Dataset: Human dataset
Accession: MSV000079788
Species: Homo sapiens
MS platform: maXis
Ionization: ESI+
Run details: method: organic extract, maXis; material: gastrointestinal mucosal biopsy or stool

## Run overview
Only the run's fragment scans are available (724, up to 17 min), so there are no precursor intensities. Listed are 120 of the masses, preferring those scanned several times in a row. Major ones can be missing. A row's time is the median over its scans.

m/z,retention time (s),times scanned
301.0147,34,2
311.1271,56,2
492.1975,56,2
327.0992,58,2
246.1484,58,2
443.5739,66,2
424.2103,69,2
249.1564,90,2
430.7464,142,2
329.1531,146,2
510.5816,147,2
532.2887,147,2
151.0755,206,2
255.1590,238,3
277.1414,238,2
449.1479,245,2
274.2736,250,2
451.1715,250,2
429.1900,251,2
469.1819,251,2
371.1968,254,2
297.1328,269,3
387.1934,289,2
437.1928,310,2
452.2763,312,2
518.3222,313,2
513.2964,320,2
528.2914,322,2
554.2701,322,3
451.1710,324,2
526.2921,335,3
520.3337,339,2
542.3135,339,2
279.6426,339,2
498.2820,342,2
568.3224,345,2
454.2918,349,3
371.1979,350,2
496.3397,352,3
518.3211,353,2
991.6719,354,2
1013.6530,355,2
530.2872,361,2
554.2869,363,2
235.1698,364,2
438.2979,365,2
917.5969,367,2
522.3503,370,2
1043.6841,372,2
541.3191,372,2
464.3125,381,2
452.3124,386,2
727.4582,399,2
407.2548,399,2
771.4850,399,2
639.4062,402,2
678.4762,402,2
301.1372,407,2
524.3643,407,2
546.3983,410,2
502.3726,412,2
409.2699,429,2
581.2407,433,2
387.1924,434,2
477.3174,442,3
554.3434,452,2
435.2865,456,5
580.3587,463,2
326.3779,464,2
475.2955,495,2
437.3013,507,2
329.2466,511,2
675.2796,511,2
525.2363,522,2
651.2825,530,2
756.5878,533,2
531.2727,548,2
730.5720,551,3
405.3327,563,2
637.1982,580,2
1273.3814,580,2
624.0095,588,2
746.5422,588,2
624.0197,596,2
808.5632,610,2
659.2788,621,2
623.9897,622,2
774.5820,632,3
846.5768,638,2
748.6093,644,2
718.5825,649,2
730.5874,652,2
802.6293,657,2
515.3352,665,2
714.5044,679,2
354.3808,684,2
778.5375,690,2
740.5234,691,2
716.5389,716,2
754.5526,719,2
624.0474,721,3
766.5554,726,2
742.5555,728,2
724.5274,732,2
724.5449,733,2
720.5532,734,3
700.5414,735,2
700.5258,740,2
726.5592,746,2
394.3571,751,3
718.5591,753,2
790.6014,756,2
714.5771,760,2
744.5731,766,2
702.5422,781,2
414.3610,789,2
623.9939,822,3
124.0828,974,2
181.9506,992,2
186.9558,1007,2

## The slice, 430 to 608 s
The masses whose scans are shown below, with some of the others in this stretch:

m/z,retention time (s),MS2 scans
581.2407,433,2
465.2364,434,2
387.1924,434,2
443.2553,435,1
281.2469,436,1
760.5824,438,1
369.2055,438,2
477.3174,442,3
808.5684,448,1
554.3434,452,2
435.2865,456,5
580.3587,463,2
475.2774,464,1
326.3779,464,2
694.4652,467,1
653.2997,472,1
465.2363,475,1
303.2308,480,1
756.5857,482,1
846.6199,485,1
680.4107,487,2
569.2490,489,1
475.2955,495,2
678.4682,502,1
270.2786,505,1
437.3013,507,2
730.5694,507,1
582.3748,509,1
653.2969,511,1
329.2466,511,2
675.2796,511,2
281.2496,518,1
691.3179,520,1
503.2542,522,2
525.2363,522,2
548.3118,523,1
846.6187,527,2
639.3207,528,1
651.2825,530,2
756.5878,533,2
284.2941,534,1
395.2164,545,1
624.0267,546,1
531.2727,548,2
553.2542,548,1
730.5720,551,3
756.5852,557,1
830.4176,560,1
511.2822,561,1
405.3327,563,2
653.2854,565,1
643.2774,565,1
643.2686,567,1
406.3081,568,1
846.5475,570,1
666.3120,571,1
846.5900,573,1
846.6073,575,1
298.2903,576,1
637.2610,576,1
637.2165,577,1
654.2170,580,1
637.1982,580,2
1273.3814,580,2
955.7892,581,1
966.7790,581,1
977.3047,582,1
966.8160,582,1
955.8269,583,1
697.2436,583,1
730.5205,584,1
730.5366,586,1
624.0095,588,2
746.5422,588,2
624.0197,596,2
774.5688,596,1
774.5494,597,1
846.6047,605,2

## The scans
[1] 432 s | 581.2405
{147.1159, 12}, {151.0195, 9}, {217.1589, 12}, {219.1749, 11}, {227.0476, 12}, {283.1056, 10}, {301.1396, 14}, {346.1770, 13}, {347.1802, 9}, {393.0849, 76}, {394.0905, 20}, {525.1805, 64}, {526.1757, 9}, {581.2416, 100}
Precursor loses C4H8 to 525.1805.

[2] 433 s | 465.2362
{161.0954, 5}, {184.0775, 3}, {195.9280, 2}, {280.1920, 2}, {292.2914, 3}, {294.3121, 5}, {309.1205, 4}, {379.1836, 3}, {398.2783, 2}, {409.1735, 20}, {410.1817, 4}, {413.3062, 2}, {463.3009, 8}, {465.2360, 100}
Best ion formula, uncertain: C25H34N2NaO5+. Another ion of the same compound would help confirm this.

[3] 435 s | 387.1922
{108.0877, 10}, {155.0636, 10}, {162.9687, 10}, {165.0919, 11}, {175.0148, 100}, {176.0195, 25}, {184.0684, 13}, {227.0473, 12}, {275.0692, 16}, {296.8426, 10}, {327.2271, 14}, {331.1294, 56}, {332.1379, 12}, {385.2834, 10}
Likely C#CCCCCC(=O)NC(=O)CC(NC(=O)CCc1ccc(C)cc1)C(=O)O or a close isomer (C21H26N2O5, [M+H]+). Confidence 0.74.
Peak formulas, by exact mass:
332.1379 C17H20N2O5+•
331.1294 C17H19N2O5+
165.0919 C10H13O2+
Chance of each structure for C21H26N2O5 [M+H]+:
C#CCCCCC(=O)NC(=O)CC(NC(=O)CCc1ccc(C)cc1)C(=O)O (0.46)
none of these (0.54)

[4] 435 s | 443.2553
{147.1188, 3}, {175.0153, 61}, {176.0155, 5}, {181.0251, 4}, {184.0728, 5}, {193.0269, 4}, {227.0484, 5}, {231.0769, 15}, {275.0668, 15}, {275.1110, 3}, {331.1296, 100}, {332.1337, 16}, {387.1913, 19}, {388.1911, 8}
Best ion formula, uncertain: C25H35N2O5+. This scan alone may not settle the call. Confidence 0.84.
Peak formulas, by exact mass:
387.1913 C21H27N2O5+
331.1296 C17H19N2O5+
275.0668 C13H11N2O5+
231.0769 C12H11N2O3+

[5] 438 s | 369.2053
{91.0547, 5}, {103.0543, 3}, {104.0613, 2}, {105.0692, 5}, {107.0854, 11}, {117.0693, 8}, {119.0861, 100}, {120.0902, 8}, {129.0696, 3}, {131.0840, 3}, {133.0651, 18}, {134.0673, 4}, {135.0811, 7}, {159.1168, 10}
Composition C23H29O4+; not identified further. Confidence 0.99. Likely class: Benzene and substituted derivatives.
Peak formulas, by exact mass:
159.1168 C12H15+
135.0811 C9H11O+
133.0651 C9H9O+
119.0861 C9H11+
117.0693 C9H9+
107.0854 C8H11+
105.0692 C8H9+
91.0547 C7H7+
Chance of each structure for C23H28O4 [M+H]+:
Cc1ccc(C2OCC3(CO2)COC(c2ccc(C)cc2C)OC3)c(C)c1 (0.06)
Cc1cc(C)cc(C2OCC3(CO2)COC(c2cc(C)cc(C)c2)OC3)c1 (0.05)
Cc1ccc(C2OCC3(CO2)COC(c2ccc(C)c(C)c2)OC3)cc1C (in silico) (0.05)
Cc1ccc(C)c(C2OCC3(CO2)COC(c2cc(C)ccc2C)OC3)c1 (0.04)
Cc1cccc(C)c1C1OCC2(CO1)COC(c1c(C)cccc1C)OC2 (0.03)
none of these (0.77)

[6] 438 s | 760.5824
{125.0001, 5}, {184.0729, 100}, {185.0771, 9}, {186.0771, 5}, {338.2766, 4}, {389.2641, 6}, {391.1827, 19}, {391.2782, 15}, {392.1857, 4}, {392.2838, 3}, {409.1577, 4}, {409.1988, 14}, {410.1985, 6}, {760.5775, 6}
PC 34:1, C42H82NO8P, [M+H]+; phosphatidylcholine by its class-specific fragments.
Peak formulas, by exact mass:
760.5775 C42H83NO8P+ (precursor)
184.0729 C5H15NO4P+
125.0001 C2H6O4P+

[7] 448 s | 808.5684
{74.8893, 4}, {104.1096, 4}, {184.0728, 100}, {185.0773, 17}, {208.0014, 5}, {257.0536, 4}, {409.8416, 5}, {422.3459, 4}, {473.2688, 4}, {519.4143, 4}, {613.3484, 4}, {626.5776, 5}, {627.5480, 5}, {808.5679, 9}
Ion C42H83NO11P+, likely [M+H]+ of C42H82NO11P; structure open. Confidence 0.70.
Peak formulas, by exact mass:
808.5679 C42H83NO11P+ (precursor)
627.5480 C38H76O4P+
519.4143 C29H60O5P+
422.3459 C22H48NO6+
184.0728 C5H15NO4P+
Chance of each structure:
CCCCCCCCCCCCCCCC(=O)OCC(COP(=O)([O-])OCC[N+](C)(C)C)OC(=O)CCCCCCCC1OOC(CCCCCCCC)O1 as [M+H]+ (0.43)
CCCCCCCCCCCCCCCC(=O)OCC(COP(=O)(O)OCC[N+](C)(C)C)OC(=O)CCCCCCCC1OOOC1CCCCCCCC as [M]+ (0.08)
none of these (0.49)

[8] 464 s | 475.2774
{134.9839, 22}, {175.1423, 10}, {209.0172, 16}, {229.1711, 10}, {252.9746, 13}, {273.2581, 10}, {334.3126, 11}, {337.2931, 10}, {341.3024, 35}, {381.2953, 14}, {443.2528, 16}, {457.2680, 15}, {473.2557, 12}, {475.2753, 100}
Composition C22H45NaO7P+; not identified further. This scan alone may not settle the call.

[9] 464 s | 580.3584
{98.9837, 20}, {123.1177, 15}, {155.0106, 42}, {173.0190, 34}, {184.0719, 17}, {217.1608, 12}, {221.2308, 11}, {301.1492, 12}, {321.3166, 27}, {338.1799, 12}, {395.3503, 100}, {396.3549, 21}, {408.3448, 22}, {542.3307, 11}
Composition C28H55NO9P+; not identified further. Confidence 0.96. Likely class: Glycerophospholipids.
Peak formulas, by exact mass:
408.3448 C25H46NO3+
395.3503 C25H47O3+
321.3166 C22H41O+
184.0719 C5H15NO4P+
155.0106 C3H8O5P+
123.1177 C9H15+
98.9837 H4O4P+

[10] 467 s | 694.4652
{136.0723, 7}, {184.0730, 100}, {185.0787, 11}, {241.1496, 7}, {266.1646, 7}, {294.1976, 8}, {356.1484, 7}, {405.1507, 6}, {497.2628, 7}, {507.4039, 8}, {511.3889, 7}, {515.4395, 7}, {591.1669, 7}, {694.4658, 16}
Best ion formula, uncertain: C35H69NO10P+. Confidence 0.57.
Peak formulas, by exact mass:
694.4658 C35H69NO10P+ (precursor)
511.3889 C30H56O4P+
507.4039 C31H55O5+
184.0730 C5H15NO4P+
Chance of each structure for C35H69NO10P [M]+:
CCCCCCCCCCCC(=O)OC1C(COP(=O)(O)OCC[N+](C)(C)C)OC(OC)C1OC(=O)CCCCCCCCCCC (0.15)
none of these (0.85)

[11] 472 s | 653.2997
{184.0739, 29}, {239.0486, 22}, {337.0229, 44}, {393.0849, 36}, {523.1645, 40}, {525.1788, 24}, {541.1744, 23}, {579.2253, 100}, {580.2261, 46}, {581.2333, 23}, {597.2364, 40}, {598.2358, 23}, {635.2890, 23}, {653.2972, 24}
Formula candidates: C34H45N4O7S+ 0.10. Precursor loses H2O to 635.2890, C4H8 to 597.2364.

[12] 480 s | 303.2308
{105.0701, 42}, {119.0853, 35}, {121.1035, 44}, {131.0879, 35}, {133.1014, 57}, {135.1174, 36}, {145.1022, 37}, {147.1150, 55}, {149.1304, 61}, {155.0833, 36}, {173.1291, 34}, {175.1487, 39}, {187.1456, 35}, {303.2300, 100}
Composition C20H31O2+; not identified further. Some main peaks are unassigned, so the spectrum may be mixed.

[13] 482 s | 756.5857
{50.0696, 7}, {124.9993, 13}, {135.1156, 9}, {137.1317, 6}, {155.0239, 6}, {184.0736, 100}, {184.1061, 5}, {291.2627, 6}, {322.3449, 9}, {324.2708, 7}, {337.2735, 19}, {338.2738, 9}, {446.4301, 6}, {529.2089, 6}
Best ion formula, uncertain: C43H83NO7P+. Confidence 0.58.
Peak formulas, by exact mass:
337.2735 C21H37O3+
322.3449 C22H44N+
184.0736 C5H15NO4P+
137.1317 C10H17+
135.1156 C10H15+
124.9993 C2H6O4P+

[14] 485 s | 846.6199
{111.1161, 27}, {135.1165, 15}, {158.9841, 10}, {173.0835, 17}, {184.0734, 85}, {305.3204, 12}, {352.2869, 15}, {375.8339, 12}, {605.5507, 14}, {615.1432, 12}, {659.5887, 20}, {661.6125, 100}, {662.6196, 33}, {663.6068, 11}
[M+H]+ of PS 40:1, C46H88NO10P (rule-based lipid annotation).
Peak formulas, by exact mass:
663.6068 C39H84O5P+
662.6196 C39H85NO4P+
661.6125 C43H81O4+
605.5507 C39H73O4+
352.2869 C21H38NO3+
305.3204 C22H41+
173.0835 C11H11NO+•
158.9841 C5H4O4P+
135.1165 C10H15+
111.1161 C8H15+

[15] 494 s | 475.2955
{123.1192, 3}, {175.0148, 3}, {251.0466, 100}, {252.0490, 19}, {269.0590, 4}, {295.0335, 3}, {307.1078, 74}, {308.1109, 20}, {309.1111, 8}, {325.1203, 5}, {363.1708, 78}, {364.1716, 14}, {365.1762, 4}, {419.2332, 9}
Ion C28H44O4P+, likely [M+H]+ of C28H43O4P; structure open. Confidence 0.88.
Peak formulas, by exact mass:
419.2332 C24H36O4P+
363.1708 C20H28O4P+
307.1078 C16H20O4P+
251.0466 C12H12O4P+

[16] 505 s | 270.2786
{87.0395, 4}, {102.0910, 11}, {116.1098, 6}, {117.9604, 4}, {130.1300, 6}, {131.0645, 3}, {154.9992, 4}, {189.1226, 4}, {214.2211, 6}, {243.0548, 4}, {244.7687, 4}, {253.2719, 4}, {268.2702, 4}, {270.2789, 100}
Best ion formula, uncertain: C17H36NO+.

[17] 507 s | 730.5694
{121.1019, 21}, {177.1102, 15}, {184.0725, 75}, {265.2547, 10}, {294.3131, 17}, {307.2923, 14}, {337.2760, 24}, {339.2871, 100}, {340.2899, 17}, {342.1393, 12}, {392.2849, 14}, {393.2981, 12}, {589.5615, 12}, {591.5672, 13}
Best ion formula, uncertain: C41H81NO7P+. Confidence 0.74. Likely class: Glycerophospholipids.
Peak formulas, by exact mass:
591.5672 C39H75O3+
393.2981 C24H41O4+
339.2871 C21H39O3+
294.3131 C20H40N+
184.0725 C5H15NO4P+
121.1019 C9H13+

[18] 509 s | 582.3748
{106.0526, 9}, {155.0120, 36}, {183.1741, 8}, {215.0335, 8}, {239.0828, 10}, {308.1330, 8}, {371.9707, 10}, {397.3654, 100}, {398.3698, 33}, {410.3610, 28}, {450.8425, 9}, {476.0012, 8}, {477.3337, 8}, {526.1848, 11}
Probably LPS 22:0, C28H56NO9P, as [M+H]+. Confidence 0.79.
Peak formulas, by exact mass:
477.3337 C25H50O6P+
410.3610 C25H48NO3+
397.3654 C25H49O3+
239.0828 C12H16O3P+
215.0335 C12H7O4+
183.1741 C12H23O+

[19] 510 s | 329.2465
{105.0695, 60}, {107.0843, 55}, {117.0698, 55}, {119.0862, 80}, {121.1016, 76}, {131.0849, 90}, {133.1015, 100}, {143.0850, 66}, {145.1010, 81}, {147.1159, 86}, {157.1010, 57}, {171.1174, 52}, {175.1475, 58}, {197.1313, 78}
Composition C22H33O2+; not identified further. Confidence 1.00.
Peak formulas, by exact mass:
197.1313 C15H17+
175.1475 C13H19+
171.1174 C13H15+
157.1010 C12H13+
147.1159 C11H15+
145.1010 C11H13+
143.0850 C11H11+
133.1015 C10H13+
131.0849 C10H11+
121.1016 C9H13+
119.0862 C9H11+
117.0698 C9H9+
107.0843 C8H11+
105.0695 C8H9+

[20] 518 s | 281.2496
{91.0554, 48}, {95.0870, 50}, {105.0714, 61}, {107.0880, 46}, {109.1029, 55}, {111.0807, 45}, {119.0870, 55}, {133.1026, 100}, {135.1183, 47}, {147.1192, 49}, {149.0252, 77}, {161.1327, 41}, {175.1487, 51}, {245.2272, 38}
Composition C18H33O2+; not identified further. This scan alone may not settle the call.

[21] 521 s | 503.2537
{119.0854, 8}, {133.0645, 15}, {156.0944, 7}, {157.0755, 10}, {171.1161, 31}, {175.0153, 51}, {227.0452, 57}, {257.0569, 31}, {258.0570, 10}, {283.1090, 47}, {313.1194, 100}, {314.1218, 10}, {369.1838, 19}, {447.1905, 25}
Best ion formula, uncertain: C28H40O6P+. Confidence 0.52.
Peak formulas, by exact mass:
447.1905 C24H32O6P+
313.1194 C15H22O5P+
283.1090 C14H20O4P+
257.0569 C11H14O5P+
227.0452 C10H12O4P+
175.0153 C6H8O4P+
171.1161 C13H15+
133.0645 C9H9O+
119.0854 C9H11+

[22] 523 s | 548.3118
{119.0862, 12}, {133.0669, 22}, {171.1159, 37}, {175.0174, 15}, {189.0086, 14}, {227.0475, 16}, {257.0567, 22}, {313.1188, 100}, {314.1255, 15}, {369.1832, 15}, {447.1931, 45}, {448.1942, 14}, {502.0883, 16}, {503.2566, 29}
Precursor loses C2H7N to 503.2566. By mass alone: 119.0862 C9H11+.

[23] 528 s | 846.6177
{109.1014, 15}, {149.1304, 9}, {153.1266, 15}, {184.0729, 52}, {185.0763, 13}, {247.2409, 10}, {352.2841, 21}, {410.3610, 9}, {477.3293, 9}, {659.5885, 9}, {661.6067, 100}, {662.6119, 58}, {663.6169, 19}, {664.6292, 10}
phosphatidylserine; PS 40:1; C46H88NO10P; [M+H]+.
Peak formulas, by exact mass:
410.3610 C25H48NO3+
352.2841 C21H38NO3+
247.2409 C18H31+
153.1266 C10H17O+
109.1014 C8H13+

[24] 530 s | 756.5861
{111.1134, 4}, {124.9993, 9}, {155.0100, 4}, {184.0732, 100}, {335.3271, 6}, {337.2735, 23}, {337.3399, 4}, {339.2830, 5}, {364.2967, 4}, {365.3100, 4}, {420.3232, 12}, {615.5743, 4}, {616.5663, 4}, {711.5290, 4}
Best ion formula, uncertain: C43H83NO7P+. Confidence 0.58.
Peak formulas, by exact mass:
711.5290 C41H76O7P+
420.3232 C22H47NO4P+
337.2735 C21H37O3+
184.0732 C5H15NO4P+
155.0100 C3H8O5P+
124.9993 C2H6O4P+

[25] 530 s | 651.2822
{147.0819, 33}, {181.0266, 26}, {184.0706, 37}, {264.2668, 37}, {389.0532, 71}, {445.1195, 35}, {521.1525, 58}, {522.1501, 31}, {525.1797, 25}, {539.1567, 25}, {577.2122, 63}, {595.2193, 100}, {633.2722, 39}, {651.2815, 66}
Precursor loses H2O to 633.2722, C4H8 to 595.2193.

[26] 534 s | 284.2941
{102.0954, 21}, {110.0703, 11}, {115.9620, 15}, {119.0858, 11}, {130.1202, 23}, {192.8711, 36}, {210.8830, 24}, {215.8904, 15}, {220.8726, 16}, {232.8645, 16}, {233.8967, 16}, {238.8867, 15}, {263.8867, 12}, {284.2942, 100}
Best ion formula, uncertain: C18H38NO+. Some main peaks are unassigned, so the spectrum may be mixed.

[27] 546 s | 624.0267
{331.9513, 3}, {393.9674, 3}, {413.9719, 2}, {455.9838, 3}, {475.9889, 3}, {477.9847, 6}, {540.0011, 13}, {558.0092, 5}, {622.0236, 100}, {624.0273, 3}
Reads as inorganic or metal-containing ion. Confidence 0.80.

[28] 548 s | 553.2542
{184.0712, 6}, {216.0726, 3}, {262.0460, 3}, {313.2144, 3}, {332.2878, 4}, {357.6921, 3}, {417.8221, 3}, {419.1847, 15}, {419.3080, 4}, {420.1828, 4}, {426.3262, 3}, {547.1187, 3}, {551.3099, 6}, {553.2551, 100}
No confident match or formula.

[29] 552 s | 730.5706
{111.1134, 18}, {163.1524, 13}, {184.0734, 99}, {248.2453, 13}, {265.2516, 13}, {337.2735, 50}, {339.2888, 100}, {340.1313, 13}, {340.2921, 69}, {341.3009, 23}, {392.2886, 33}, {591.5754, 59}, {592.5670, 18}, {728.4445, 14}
Best ion formula, uncertain: C41H81NO7P+. Confidence 0.74. Likely class: Glycerophospholipids.
Peak formulas, by exact mass:
592.5670 C38H74NO3+
392.2886 C24H40O4+•
339.2888 C21H39O3+
337.2735 C21H37O3+
265.2516 C18H33O+
184.0734 C5H15NO4P+

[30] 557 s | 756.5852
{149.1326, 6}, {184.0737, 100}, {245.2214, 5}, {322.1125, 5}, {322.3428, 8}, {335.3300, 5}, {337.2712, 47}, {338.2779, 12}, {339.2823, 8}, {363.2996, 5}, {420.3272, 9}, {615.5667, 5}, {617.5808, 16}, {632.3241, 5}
Best ion formula, uncertain: C43H83NO7P+. Confidence 0.58.
Peak formulas, by exact mass:
615.5667 C41H75O3+
363.2996 C20H44O3P+
337.2712 C21H37O3+
335.3300 C23H43O+
184.0737 C5H15NO4P+
149.1326 C11H17+

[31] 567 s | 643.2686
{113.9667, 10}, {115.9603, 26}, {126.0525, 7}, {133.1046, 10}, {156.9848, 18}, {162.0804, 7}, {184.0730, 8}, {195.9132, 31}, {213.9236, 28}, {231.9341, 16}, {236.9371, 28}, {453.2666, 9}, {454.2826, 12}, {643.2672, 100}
No confident match or formula.

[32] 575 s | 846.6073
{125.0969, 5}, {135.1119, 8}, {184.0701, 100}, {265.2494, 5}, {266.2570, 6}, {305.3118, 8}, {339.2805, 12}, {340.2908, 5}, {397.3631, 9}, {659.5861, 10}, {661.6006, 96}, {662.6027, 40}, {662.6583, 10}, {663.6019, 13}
Best ion formula, uncertain: C49H85NO8P+. Confidence 0.76. Likely class: Glycerophospholipids. This scan alone may not settle the call.
Peak formulas, by exact mass:
662.6583 C47H84N+
125.0969 C8H13O+

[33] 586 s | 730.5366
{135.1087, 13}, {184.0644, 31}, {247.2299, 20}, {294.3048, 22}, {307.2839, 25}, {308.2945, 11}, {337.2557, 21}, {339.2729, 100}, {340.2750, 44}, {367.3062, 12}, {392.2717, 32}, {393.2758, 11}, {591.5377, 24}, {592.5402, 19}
Best ion formula, uncertain: C40H77NO8P+. Confidence 0.60.
Peak formulas, by exact mass:
591.5377 C38H71O4+
308.2945 C20H38NO+
247.2299 C17H29N+•

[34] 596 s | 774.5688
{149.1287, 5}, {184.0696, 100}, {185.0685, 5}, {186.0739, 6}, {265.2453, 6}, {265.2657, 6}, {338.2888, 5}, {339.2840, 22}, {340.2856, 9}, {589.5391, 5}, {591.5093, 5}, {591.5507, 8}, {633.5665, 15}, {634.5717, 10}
Best ion formula, uncertain: C42H81NO9P+. This scan alone may not settle the call.

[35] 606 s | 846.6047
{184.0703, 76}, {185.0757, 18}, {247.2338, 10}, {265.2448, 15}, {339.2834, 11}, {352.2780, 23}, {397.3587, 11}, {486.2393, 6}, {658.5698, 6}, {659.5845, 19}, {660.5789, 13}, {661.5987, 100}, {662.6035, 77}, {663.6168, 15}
Best ion formula, uncertain: C49H85NO8P+. This scan alone may not settle the call.

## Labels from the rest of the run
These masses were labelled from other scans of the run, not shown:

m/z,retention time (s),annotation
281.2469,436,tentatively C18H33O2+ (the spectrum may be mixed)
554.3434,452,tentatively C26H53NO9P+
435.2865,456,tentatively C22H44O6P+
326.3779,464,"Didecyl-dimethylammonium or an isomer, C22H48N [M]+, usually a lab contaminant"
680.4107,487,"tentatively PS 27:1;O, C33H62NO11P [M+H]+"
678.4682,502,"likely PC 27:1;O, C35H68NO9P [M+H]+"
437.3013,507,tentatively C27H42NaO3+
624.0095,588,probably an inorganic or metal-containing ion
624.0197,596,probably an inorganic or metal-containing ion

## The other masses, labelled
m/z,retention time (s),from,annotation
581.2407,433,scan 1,unlabelled
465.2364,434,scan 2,tentatively C25H34N2NaO5+
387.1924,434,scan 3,"likely C#CCCCCC(=O)NC(=O)CC(NC(=O)CCc1ccc(C)cc1)C(=O)O or an isomer, C21H26N2O5 [M+H]+"
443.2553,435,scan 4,tentatively C25H35N2O5+
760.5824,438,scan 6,"PC 34:1, C42H82NO8P [M+H]+"
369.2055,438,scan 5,C23H29O4+
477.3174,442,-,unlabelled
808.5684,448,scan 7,probably C42H82NO11P [M+H]+
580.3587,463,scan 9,C28H55NO9P+
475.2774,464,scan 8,probably C22H45NaO7P+
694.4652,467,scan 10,tentatively C35H69NO10P+
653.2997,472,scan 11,unlabelled
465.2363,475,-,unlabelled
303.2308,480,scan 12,probably C20H31O2+ (the spectrum may be mixed)
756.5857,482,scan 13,tentatively C43H83NO7P+
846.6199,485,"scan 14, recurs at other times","PS 40:1, C46H88NO10P [M+H]+ (perhaps background, or a peak's tail)"
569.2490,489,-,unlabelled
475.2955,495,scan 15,probably C28H43O4P [M+H]+
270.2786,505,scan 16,tentatively C17H36NO+
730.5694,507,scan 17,tentatively C41H81NO7P+
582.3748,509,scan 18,"likely LPS 22:0, C28H56NO9P [M+H]+"
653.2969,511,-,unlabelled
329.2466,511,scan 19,C22H33O2+
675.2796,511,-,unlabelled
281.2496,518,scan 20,probably C18H33O2+
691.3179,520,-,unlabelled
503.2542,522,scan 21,tentatively C28H40O6P+
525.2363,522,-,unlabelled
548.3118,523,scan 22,unlabelled
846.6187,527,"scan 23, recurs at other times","PS 40:1, C46H88NO10P [M+H]+ (perhaps background, or a peak's tail)"
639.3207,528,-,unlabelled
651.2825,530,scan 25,unlabelled
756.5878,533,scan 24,tentatively C43H83NO7P+
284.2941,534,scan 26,tentatively C18H38NO+ (the spectrum may be mixed)
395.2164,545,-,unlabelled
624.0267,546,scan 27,probably an inorganic or metal-containing ion
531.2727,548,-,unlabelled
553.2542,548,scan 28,unlabelled
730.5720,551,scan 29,tentatively C41H81NO7P+
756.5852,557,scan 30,tentatively C43H83NO7P+
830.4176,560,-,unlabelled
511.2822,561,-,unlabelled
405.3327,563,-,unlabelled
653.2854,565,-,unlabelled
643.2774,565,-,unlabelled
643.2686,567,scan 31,unlabelled
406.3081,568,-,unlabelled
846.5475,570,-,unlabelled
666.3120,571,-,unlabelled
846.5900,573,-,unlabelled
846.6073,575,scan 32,tentatively C49H85NO8P+
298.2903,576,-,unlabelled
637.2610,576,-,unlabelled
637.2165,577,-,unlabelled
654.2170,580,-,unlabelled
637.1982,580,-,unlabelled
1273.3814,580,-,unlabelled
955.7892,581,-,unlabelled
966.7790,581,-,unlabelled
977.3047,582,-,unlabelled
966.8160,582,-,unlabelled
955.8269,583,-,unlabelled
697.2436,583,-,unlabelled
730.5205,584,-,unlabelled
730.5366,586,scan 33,tentatively C40H77NO8P+
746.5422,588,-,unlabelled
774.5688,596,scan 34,tentatively C42H81NO9P+
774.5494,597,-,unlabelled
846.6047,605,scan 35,tentatively C49H85NO8P+